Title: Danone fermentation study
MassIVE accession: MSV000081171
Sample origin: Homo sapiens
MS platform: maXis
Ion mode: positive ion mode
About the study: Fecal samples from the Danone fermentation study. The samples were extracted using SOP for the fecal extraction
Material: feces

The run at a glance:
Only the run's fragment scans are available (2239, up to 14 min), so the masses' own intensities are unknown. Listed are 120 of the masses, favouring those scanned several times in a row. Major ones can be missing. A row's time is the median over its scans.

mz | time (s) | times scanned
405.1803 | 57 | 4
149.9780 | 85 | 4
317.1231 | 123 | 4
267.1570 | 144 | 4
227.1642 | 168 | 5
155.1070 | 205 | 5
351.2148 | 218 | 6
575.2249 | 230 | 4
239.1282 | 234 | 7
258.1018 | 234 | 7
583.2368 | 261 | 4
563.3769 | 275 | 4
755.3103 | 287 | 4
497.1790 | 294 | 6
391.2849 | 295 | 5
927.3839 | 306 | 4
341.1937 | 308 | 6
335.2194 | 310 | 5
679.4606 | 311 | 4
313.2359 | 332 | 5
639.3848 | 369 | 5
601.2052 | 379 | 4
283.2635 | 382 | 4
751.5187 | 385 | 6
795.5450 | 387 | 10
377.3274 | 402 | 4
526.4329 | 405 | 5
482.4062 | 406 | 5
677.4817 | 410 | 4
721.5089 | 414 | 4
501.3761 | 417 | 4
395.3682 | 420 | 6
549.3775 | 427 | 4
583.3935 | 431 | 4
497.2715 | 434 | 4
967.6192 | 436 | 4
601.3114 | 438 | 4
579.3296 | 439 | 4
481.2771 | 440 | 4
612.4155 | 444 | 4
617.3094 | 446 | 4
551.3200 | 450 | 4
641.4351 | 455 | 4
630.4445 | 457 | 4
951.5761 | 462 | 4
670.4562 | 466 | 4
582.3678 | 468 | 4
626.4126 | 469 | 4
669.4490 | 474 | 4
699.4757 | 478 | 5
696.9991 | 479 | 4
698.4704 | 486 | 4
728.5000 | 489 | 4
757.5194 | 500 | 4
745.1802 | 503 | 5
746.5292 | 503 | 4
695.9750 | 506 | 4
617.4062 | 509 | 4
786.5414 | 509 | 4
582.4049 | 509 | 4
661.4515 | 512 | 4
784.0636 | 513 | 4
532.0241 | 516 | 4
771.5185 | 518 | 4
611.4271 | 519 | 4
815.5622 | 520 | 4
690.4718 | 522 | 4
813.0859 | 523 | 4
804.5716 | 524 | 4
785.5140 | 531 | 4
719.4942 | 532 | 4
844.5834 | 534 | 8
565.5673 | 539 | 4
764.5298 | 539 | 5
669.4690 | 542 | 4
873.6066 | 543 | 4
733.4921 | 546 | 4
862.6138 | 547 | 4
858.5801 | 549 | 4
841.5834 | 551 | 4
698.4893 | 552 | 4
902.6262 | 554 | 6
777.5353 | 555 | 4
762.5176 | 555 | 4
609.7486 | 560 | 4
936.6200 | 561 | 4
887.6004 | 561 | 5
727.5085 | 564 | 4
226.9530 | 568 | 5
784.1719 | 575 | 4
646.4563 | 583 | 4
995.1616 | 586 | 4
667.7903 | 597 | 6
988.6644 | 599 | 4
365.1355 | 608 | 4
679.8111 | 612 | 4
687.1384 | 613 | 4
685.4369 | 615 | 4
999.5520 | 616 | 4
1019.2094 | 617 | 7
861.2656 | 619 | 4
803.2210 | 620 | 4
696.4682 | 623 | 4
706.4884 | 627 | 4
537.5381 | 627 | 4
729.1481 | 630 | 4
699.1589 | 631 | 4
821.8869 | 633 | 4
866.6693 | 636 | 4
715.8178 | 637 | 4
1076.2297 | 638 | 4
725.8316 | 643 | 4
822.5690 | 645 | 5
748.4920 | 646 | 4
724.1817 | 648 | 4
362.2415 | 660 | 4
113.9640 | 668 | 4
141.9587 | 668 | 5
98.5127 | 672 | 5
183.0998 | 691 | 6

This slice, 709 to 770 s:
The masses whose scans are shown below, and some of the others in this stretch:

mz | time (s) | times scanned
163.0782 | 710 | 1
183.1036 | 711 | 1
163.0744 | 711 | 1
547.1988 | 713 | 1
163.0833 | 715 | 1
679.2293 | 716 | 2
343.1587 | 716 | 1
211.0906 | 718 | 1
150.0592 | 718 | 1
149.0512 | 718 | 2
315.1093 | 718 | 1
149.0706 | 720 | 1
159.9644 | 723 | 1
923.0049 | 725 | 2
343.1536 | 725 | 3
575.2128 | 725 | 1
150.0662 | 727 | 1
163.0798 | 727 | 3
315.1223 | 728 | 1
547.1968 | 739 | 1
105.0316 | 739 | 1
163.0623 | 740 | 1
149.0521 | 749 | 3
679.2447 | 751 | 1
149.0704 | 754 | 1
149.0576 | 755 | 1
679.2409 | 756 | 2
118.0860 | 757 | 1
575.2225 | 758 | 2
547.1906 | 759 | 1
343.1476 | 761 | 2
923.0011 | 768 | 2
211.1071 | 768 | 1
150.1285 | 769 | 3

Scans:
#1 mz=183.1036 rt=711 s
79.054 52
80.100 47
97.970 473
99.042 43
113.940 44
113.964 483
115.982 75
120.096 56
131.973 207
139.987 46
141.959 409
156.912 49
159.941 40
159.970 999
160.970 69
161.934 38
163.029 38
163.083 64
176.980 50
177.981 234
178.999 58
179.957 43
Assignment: Reads as inorganic or metal-containing ion. (p = 0.80)

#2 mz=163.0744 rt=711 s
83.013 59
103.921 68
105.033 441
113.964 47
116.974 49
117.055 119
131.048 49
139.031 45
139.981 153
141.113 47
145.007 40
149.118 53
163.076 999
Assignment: Ion formula probably C10H11O2+. A better scan would help confirm this.

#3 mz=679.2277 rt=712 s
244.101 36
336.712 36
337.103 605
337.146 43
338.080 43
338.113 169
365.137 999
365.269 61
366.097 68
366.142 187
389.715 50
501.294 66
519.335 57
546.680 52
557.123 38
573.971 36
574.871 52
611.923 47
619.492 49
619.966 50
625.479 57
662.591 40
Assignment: Tentative formulas, best first: C38H35N2O10+, score 0.10. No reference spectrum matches.

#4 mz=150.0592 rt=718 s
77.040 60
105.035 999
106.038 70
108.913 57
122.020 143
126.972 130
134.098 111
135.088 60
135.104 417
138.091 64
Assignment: Ion formula probably C5H12NO2S+.

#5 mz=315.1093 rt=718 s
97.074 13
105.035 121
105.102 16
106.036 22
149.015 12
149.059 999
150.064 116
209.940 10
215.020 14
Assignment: Tentative formulas, best first: C15H15N4O4+, score 0.10. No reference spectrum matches.

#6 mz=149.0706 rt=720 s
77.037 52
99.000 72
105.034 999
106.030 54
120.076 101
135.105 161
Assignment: Ion C8H9N2O+, likely [M+H]+ of C8H8N2O; structure open. (p = 0.79).
Peaks: 106.030 C6H4NO+; 105.034 C7H5O+

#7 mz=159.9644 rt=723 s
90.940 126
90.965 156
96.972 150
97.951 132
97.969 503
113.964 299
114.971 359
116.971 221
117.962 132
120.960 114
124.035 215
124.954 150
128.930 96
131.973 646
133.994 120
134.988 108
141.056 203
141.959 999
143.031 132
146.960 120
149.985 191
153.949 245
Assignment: Reads as inorganic or metal-containing ion. (p = 0.65)

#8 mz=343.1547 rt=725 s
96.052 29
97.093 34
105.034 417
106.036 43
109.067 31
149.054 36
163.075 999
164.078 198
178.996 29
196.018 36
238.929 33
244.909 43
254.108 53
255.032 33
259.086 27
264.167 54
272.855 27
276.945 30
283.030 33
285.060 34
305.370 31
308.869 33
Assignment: Likely Di(propylene glycol) dibenzoate, CC(COCC(C)OC(=O)c1ccccc1)OC(=O)c1ccccc1 or a close isomer (C20H22O5, [M+H]+). A better scan would help confirm this. (p = 0.72).
Peaks: 163.075 C10H11O2+; 105.034 C7H5O+
Structure candidates for C20H22O5 [M+H]+, most likely first: Di(propylene glycol) dibenzoate, CC(COCC(C)OC(=O)c1ccccc1)OC(=O)c1ccccc1 40%; 2-(2-benzoyloxypropoxy)propyl benzoate, CC(COC(=O)c1ccccc1)OCC(C)OC(=O)c1ccccc1 9%; 3-(3-benzoyloxypropoxy)propyl benzoate, O=C(OCCCOCCCOC(=O)c1ccccc1)c1ccccc1 8%; 2-(1-benzoyloxypropan-2-yloxy)propyl benzoate, CC(COC(=O)c1ccccc1)OC(C)COC(=O)c1ccccc1 7%; something else 36%

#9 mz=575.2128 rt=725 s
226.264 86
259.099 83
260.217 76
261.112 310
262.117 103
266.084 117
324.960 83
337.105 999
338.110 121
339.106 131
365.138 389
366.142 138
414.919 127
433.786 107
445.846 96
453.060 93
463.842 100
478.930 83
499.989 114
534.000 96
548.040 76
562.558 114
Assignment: Ion formula probably C29H35O12+. (p = 0.58).
Peaks: 365.138 C22H21O5+; 339.106 C16H19O8+; 337.105 C20H17O5+; 261.112 C15H17O4+

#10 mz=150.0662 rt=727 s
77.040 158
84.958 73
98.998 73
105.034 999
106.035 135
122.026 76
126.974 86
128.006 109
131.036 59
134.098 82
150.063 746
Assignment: The ion is C7H8N3O+. A better scan would help confirm this.

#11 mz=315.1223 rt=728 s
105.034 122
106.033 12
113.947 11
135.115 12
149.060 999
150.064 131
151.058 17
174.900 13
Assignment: Likely Diethylene glycol dibenzoate, O=C(OCCOCCOC(=O)c1ccccc1)c1ccccc1 or a close isomer (C18H18O5, [M+H]+). (p = 0.89).
Peaks: 149.060 C9H9O2+; 105.034 C7H5O+
Structure candidates for C18H18O5 [M+H]+, most likely first: Diethylene glycol dibenzoate, O=C(OCCOCCOC(=O)c1ccccc1)c1ccccc1 42%; something else 58%

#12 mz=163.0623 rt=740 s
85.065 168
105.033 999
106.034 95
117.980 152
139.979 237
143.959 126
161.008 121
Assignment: Ion formula probably C7H7N4O+. A better scan would help confirm this.

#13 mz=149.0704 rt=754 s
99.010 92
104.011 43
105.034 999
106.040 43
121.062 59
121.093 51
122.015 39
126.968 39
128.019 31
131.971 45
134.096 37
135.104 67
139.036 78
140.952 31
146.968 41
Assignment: Ion C8H9N2O+, likely [M+H]+ of C8H8N2O; structure open. A better scan would help confirm this. (p = 0.84).
Peaks: 105.034 C7H5O+
Structure candidates for C8H8N2O [M+H]+, most likely first: 2-hydrazinylidene-1-phenylethanone, NN=CC(=O)c1ccccc1 12%; something else 88%

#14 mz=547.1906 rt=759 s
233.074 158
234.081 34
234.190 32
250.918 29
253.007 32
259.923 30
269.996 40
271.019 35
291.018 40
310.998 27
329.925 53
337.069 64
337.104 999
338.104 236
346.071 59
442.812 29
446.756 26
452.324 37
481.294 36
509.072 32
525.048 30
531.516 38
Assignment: Ion formula probably C30H31N2O6S+. A better scan would help confirm this. (p = 0.70).
Peaks: 346.071 C20H12NO5+; 338.104 C16H20NO5S+; 337.104 C24H17S+; 233.074 C12H13N2OS+

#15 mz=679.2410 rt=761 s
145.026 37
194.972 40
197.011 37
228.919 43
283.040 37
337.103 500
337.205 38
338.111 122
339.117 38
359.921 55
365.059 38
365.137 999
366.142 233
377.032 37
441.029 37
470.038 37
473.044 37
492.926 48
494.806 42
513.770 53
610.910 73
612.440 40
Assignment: Ion formula probably C35H35N8O5S+. A better scan would help confirm this. (p = 0.72).
Structure candidates for C35H34N8O5S [M+H]+, most likely first: [C-]#[N+]C(=Cc1cc2c(s1)-c1ccc(N(C)CCOC(=O)NCc3ccc(COc4nc(N)nc5nc[nH]c45)cc3)cc1C2(C)C)C(=O)OC 19%; COC(=O)C(C#N)=Cc1cc2c(s1)-c1ccc(N(C)CCOC(=O)NCc3ccc(COc4nc(N)nc5nc[nH]c45)cc3)cc1C2(C)C 7%; something else 74%

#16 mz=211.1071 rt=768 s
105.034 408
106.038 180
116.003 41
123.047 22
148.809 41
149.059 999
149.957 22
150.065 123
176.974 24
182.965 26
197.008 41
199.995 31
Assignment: Tentative formulas, best first: C10H15N2O3+, score 0.53. If right, neutral C10H14N2O3, [M+H]+. Under C10H15N2O3+: fragment formulas: 149.059 C9H9O2+, 105.034 C7H5O+. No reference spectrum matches.

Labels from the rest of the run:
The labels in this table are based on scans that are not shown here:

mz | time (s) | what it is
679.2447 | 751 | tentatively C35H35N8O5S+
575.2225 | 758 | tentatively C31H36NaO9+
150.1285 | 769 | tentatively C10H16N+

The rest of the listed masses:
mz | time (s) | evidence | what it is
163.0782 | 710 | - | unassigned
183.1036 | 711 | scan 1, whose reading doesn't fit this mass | unassigned
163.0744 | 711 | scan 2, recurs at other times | tentatively C10H11O2+ (perhaps background, or a peak's tail)
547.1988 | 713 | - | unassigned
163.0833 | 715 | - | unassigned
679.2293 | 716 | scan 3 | unassigned
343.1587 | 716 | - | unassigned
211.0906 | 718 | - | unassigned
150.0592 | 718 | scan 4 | tentatively C5H12NO2S+
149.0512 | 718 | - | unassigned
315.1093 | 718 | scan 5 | unassigned
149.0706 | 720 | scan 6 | probably C8H8N2O [M+H]+
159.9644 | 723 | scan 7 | probably an inorganic or metal-containing ion
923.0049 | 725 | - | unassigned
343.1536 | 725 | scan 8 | likely Di(propylene glycol) dibenzoate or an isomer, C20H22O5 [M+H]+, usually a lab contaminant
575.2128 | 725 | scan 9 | tentatively C29H35O12+
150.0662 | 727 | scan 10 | probably C7H8N3O+
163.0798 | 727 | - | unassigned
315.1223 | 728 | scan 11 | likely Diethylene glycol dibenzoate or an isomer, C18H18O5 [M+H]+, usually a lab contaminant
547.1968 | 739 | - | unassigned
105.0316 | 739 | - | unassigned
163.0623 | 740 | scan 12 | tentatively C7H7N4O+
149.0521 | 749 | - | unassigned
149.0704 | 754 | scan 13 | probably C8H8N2O [M+H]+
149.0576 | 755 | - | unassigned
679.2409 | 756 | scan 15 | tentatively C35H35N8O5S+
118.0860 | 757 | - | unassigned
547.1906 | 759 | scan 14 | tentatively C30H31N2O6S+
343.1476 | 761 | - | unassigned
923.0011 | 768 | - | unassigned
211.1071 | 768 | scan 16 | unassigned